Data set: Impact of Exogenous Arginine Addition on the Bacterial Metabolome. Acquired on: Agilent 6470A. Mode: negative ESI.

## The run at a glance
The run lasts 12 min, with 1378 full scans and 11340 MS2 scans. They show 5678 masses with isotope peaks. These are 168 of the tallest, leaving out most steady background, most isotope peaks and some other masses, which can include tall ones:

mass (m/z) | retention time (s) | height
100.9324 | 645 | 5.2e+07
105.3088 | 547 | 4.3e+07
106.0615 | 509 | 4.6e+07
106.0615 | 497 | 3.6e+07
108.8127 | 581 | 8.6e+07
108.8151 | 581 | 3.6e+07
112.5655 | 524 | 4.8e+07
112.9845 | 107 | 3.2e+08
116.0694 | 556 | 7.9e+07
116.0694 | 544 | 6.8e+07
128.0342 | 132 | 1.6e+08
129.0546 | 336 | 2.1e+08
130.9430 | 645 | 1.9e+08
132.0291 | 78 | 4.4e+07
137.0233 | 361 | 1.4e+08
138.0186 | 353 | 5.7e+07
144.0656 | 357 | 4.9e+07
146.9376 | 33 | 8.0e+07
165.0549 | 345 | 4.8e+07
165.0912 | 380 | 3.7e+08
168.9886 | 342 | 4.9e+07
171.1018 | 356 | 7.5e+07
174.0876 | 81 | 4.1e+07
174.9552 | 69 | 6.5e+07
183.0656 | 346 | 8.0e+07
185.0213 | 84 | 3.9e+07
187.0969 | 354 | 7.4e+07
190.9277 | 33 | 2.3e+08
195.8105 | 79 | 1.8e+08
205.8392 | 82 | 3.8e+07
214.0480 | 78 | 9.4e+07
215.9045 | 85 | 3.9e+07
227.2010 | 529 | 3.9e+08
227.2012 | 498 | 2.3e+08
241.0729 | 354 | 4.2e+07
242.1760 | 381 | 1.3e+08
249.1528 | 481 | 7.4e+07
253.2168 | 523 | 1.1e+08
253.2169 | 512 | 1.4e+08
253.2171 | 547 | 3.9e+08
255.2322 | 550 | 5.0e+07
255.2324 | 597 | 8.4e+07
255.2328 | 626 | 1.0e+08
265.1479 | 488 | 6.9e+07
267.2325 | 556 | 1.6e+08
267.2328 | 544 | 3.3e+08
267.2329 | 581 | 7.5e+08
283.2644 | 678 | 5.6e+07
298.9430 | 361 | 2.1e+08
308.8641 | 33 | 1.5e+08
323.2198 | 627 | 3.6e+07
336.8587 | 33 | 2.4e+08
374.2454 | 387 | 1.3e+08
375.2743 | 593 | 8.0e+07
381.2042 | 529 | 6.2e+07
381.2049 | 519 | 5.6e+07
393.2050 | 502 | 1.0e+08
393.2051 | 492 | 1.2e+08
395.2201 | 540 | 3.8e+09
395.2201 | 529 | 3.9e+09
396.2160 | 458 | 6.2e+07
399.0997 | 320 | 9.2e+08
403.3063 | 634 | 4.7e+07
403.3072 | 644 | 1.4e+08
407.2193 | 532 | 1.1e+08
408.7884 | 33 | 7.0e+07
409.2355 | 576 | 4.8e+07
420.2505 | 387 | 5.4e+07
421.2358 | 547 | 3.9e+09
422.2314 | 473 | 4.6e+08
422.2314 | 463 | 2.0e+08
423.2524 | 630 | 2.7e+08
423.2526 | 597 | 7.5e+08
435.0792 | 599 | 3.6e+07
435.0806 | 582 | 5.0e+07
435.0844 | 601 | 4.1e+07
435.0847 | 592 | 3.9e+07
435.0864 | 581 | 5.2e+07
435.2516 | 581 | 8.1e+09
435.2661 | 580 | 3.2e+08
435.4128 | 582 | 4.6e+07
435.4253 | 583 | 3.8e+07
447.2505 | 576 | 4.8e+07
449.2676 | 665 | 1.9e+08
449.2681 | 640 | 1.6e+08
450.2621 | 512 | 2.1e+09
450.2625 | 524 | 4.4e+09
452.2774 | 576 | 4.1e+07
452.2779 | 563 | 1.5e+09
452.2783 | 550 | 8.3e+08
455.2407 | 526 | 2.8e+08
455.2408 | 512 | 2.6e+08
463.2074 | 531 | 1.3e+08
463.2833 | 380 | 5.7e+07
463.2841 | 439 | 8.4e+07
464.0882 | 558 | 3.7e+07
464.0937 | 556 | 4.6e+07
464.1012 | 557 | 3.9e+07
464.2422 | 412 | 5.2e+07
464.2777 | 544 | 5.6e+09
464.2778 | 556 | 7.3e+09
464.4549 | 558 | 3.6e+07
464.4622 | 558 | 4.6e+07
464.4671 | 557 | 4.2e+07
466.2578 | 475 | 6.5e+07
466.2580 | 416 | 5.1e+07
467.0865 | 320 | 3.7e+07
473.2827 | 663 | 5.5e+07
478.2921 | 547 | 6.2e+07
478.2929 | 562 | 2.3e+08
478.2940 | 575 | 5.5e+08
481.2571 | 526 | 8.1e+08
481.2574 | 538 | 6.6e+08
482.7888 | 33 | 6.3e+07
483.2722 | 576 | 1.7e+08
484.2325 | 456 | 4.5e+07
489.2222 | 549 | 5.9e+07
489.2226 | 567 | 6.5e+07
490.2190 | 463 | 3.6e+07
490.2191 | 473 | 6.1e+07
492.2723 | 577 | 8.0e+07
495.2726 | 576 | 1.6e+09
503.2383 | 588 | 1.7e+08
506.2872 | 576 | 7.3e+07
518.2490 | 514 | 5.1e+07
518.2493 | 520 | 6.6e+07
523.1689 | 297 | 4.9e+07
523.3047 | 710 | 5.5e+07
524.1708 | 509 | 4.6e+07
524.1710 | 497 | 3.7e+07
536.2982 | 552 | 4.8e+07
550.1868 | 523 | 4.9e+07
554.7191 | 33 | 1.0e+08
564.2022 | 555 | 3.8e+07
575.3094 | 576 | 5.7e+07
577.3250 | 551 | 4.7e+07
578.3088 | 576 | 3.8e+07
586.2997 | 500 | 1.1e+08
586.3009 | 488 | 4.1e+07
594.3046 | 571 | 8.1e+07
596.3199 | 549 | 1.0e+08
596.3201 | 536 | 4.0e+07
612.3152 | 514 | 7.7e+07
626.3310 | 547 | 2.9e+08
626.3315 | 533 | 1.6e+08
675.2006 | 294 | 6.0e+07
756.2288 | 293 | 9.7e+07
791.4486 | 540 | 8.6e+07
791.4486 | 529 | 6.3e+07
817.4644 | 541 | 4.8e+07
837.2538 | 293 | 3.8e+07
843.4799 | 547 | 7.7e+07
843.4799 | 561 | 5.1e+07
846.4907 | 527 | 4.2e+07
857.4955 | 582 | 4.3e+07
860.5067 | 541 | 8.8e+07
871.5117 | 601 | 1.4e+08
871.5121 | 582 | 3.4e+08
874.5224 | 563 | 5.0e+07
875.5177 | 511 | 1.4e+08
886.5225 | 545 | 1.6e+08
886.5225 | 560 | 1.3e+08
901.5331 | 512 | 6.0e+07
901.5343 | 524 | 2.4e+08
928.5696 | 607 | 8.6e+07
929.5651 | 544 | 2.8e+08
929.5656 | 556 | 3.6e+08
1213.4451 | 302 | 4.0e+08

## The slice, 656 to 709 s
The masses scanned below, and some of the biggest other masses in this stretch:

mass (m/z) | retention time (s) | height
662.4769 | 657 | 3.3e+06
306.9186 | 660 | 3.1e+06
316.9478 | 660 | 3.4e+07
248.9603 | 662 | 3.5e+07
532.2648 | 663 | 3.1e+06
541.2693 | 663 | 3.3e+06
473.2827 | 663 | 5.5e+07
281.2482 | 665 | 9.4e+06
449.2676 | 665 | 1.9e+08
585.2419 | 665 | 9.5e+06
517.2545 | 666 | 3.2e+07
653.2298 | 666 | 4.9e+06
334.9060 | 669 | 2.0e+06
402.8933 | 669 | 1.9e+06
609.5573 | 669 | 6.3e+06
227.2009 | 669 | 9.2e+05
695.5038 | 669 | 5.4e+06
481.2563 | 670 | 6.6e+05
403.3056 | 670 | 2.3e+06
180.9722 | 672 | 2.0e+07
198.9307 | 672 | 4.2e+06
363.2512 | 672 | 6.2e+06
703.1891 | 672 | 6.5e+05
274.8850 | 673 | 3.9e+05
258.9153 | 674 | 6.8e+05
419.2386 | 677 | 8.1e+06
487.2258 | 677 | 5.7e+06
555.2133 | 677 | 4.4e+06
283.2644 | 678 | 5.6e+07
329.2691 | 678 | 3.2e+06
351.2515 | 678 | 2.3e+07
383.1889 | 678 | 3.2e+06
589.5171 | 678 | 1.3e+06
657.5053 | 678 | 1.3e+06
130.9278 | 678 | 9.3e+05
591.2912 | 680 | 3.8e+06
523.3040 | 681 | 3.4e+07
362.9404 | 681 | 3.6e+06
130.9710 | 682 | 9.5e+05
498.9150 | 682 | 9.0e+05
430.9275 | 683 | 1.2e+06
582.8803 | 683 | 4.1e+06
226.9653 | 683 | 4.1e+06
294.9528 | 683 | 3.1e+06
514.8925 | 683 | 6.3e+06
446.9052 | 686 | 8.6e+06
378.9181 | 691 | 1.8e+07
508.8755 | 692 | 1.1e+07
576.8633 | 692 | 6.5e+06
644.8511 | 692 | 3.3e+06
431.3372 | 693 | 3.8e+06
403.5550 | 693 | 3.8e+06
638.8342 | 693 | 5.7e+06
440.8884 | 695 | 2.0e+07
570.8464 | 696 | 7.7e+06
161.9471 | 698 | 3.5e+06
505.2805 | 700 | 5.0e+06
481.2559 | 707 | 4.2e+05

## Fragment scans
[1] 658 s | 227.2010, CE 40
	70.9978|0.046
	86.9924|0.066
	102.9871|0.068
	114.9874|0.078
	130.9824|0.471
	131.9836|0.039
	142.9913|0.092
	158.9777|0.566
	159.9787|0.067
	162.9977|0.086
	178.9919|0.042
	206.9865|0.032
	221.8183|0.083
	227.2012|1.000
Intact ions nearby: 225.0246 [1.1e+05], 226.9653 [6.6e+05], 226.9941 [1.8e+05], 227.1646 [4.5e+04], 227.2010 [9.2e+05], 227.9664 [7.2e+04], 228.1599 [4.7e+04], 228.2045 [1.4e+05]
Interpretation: The ion is C14H27O2-. Possibly formed in the source. Much of the strong signal is not assigned to this ion.

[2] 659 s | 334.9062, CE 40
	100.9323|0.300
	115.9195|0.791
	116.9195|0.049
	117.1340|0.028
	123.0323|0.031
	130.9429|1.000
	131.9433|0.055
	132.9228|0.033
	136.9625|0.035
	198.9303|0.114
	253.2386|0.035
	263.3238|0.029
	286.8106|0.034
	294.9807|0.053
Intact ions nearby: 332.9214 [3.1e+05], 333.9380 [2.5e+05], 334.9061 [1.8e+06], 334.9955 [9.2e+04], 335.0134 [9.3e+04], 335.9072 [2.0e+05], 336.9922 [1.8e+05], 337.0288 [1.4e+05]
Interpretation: Likely inorganic or metal-containing ion.

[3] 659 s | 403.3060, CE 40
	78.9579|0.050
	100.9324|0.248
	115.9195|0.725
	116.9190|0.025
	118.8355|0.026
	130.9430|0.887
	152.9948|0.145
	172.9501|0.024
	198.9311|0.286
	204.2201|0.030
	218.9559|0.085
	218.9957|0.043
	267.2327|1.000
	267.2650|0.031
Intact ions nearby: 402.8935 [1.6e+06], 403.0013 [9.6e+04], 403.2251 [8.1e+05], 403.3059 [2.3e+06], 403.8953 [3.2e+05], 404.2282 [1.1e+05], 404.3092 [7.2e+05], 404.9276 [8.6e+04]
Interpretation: A weak lead: MG 18:0, C21H42O4, [M+HCOO]-. Much of the strong signal is not assigned to this ion. The spectrum may be mixed.

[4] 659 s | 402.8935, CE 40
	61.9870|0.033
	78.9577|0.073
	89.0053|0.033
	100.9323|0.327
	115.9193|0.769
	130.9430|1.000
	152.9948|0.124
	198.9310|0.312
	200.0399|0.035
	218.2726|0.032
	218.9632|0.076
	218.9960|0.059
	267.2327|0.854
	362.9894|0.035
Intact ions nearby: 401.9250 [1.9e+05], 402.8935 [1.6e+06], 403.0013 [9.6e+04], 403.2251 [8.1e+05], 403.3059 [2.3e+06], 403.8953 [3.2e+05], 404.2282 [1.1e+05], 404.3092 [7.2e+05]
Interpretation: Likely inorganic or metal-containing ion. The spectrum may be mixed.

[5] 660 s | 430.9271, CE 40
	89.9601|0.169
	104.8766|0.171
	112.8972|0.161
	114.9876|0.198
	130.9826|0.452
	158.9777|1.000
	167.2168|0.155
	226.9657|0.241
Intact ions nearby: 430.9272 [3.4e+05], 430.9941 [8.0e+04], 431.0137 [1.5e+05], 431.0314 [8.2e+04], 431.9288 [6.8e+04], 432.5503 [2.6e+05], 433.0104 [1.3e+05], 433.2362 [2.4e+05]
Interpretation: Likely inorganic or metal-containing ion.

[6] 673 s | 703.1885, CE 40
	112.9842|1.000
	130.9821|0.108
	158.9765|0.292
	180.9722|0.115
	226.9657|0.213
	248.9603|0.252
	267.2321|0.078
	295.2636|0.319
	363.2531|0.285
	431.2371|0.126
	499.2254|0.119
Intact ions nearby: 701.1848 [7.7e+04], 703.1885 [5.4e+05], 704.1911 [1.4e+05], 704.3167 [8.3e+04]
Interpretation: Ion C30H35F3N2O12P-; neutral C30H36F3N2O12P, RDBE 13; structure open.
Peak formulas, by exact mass: 267.2321 C17H31O2- | 180.9722 C2HN2O8-

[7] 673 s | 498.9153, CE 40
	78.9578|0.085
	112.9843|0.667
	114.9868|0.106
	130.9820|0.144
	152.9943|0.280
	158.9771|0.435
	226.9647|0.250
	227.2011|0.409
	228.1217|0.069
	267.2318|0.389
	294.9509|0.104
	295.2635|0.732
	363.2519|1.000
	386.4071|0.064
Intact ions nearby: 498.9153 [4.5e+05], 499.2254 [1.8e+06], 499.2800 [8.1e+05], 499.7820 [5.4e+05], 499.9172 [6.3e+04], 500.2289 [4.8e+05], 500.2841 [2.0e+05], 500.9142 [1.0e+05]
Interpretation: Likely inorganic or metal-containing ion. This scan alone may not settle the call. The spectrum may be mixed.

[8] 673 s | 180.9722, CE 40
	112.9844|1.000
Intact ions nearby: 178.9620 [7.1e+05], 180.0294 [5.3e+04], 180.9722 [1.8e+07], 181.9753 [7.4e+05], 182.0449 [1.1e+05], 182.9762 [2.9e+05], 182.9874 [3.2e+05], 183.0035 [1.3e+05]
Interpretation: Probably not a sample metabolite as such: salt cluster ion, C3H3O6Na2-.

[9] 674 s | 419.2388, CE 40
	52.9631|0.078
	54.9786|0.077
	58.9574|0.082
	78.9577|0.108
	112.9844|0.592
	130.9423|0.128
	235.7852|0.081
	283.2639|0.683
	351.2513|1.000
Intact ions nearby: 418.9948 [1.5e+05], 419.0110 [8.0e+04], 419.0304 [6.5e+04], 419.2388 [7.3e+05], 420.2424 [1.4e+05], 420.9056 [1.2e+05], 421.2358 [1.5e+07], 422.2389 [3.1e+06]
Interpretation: Best ion formula, uncertain: C22H36NaO6-. This ion alone may not settle the call.
Peak formulas, by exact mass: 283.2639 C18H35O2- | 112.9844 C2H2NaO4-

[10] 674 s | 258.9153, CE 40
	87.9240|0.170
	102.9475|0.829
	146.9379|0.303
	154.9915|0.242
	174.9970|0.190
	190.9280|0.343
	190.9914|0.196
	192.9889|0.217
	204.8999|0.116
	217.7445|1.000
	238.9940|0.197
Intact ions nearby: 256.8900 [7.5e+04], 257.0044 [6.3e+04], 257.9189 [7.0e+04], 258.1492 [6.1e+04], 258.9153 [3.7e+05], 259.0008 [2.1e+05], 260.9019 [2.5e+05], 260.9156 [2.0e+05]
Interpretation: Likely inorganic or metal-containing ion.

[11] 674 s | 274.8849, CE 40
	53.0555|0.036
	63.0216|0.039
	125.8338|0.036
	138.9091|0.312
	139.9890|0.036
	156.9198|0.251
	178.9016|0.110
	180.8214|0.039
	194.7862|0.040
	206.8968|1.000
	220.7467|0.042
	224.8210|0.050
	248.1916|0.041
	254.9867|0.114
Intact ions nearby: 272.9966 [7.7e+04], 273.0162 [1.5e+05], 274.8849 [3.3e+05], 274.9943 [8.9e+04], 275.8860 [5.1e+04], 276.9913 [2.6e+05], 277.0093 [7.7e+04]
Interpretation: Likely inorganic or metal-containing ion.

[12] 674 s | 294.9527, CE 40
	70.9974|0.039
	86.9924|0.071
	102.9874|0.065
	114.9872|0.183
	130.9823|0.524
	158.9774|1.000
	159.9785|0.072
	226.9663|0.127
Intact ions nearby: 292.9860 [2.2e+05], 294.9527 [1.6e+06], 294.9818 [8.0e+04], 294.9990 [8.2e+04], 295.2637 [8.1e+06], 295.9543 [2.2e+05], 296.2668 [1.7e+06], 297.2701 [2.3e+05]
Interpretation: Likely inorganic or metal-containing ion. The spectrum may be mixed.

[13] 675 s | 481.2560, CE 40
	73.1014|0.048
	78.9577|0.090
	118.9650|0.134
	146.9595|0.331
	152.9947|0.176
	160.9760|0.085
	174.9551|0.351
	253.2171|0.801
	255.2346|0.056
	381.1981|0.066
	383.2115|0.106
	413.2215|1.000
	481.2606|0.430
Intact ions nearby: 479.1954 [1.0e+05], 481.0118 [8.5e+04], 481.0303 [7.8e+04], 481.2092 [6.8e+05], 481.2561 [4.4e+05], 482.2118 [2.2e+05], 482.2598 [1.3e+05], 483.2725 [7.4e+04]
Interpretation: The ion is C22H42O9P-. The spectrum may be mixed.

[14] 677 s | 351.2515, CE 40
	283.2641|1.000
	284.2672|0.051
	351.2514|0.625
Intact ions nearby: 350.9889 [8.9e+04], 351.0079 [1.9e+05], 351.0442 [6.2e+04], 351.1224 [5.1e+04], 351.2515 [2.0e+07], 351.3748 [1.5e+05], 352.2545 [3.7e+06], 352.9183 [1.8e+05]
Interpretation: The ion is C19H36NaO4-. This ion alone may not settle the call.
Peak formulas, by exact mass: 351.2514 C19H36NaO4- precursor | 283.2641 C18H35O2- (CHNaO2 lost)

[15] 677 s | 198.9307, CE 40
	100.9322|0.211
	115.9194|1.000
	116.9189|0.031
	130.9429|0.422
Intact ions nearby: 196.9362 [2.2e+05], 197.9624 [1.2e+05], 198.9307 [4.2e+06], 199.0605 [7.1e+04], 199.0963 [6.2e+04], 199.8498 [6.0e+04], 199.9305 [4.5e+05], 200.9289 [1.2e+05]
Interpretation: Likely inorganic or metal-containing ion.

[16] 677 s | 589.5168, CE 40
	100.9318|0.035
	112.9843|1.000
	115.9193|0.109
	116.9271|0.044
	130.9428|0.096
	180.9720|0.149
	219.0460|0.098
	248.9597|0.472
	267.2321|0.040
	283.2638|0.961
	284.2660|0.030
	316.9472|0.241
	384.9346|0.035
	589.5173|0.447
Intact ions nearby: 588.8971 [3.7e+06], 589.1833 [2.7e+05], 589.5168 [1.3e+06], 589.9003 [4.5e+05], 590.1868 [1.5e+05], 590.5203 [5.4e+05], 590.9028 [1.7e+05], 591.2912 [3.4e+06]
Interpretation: Likely inorganic or metal-containing ion. The spectrum may be mixed.

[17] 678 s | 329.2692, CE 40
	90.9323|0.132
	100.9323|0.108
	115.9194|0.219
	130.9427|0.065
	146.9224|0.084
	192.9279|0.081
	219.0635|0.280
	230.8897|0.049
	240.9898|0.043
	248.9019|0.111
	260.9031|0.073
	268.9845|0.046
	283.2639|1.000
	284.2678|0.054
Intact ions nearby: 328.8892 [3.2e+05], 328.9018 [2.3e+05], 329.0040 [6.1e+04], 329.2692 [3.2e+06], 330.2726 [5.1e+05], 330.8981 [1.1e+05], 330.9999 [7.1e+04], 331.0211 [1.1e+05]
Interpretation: The ion is C19H37O4-. Class: Fatty Acyls.
Peak formulas, by exact mass: 283.2639 C18H35O2- (CH2O2 lost)

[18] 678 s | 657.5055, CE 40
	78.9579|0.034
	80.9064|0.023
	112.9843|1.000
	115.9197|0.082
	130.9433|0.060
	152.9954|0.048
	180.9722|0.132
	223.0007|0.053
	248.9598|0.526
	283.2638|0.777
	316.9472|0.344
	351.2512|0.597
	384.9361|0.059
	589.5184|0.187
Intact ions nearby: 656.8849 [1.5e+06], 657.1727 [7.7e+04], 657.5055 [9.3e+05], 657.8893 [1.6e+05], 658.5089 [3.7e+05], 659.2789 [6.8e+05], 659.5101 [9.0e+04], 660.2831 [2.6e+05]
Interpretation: Likely inorganic or metal-containing ion. The spectrum may be mixed.

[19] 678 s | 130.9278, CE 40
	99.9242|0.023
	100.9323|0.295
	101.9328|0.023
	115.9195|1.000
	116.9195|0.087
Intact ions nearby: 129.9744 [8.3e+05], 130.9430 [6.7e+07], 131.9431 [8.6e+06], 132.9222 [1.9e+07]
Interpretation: Likely inorganic or metal-containing ion. The spectrum may be mixed.

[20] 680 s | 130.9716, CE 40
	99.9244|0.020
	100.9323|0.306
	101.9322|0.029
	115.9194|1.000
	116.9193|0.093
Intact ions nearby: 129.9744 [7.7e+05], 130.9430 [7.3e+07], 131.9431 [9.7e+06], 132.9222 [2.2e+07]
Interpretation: Likely inorganic or metal-containing ion. The spectrum may be mixed.

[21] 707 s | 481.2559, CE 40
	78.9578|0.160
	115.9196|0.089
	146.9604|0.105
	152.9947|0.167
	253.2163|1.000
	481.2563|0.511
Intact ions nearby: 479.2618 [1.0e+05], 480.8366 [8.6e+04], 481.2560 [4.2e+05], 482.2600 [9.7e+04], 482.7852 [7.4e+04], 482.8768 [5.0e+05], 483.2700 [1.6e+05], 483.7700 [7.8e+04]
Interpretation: The ion is C22H42O9P-. Class: Glycerophospholipids.
Peak formulas, by exact mass: 481.2563 C22H42O9P- precursor | 253.2163 C16H29O2- | 152.9947 C3H6O5P- | 78.9578 O3P-

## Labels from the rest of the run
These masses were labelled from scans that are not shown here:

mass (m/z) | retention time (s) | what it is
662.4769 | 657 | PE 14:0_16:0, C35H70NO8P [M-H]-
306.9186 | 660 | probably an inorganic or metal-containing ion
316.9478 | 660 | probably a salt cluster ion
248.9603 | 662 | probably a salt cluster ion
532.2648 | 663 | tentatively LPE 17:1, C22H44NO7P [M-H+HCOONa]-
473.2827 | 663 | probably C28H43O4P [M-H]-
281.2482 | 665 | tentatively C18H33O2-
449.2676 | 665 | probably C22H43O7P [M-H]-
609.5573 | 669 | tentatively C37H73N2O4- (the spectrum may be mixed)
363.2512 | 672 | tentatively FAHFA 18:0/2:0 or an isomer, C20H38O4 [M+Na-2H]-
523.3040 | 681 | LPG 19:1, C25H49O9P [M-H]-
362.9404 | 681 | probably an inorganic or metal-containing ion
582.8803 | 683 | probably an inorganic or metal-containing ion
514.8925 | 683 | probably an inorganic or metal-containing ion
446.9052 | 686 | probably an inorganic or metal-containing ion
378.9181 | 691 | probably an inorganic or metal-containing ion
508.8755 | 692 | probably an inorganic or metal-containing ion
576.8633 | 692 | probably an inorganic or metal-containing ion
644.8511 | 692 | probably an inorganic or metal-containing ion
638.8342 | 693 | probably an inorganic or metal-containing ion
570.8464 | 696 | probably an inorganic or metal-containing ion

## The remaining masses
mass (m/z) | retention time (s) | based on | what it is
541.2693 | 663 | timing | probably [M-H+HCOONa]- of the molecule that gives 473.2827 (C28H43O4P)
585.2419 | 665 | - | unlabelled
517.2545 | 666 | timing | probably [M-H+HCOONa]- of the molecule that gives 449.2676 (C22H43O7P)
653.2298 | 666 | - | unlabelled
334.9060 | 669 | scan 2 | probably an inorganic or metal-containing ion
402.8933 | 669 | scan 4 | probably an inorganic or metal-containing ion
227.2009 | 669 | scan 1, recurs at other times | probably C14H27O2- (the spectrum may be mixed) (perhaps background, or a peak's tail)
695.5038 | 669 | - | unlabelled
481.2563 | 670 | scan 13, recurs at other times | probably C22H42O9P- (the spectrum may be mixed) (perhaps background, or a peak's tail)
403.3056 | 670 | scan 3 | tentatively MG 18:0, C21H42O4 [M+HCOO]- (the spectrum may be mixed)
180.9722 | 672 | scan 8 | probably a salt cluster ion
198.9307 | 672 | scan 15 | probably an inorganic or metal-containing ion
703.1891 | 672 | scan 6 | C30H35F3N2O12P-
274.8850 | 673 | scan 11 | probably an inorganic or metal-containing ion
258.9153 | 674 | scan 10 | probably an inorganic or metal-containing ion
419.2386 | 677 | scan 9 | tentatively C22H36NaO6-
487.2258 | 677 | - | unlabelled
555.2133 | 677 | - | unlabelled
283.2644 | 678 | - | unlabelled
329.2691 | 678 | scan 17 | C19H37O4-, which with 351.2515 and 589.5171 fits [M+HCOO]- of C18H36O2
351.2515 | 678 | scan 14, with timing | probably [M-H+HCOONa]- of the molecule that gives 329.2691 (C18H36O2)
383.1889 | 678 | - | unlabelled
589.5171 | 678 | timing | probably [2M+Na-2H]- of the molecule that gives 329.2691 (C18H36O2)
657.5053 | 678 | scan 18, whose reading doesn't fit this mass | unlabelled
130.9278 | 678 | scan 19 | probably an inorganic or metal-containing ion
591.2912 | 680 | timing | probably [M-H+HCOONa]- of the molecule that gives 523.3040 (LPG 19:1)
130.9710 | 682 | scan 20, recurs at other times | probably an inorganic or metal-containing ion (perhaps background, or a peak's tail)
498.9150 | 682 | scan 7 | probably an inorganic or metal-containing ion
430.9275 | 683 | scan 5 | probably an inorganic or metal-containing ion
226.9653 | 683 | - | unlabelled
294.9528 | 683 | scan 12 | probably an inorganic or metal-containing ion
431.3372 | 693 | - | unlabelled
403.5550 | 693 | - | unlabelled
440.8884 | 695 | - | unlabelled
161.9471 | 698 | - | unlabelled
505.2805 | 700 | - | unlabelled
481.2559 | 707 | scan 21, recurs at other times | C22H42O9P- (perhaps background, or a peak's tail)

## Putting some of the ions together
- At 663 s, 2 masses probably come from one molecule, C28H43O4P: 473.2827 [M-H]- and 541.2693 [M-H+HCOONa]-.
- At 665 s, 2 masses probably come from one molecule, C22H43O7P: 449.2676 [M-H]- and 517.2545 [M-H+HCOONa]-.
- At 678 s, 3 masses probably come from one molecule, C18H36O2: 329.2691 [M+HCOO]-, 351.2515 [M-H+HCOONa]- and 589.5171 [2M+Na-2H]-.
- At 681 s, 2 masses probably come from one molecule, LPG 19:1 (C25H49O9P): 523.3040 [M-H]- and 591.2912 [M-H+HCOONa]-.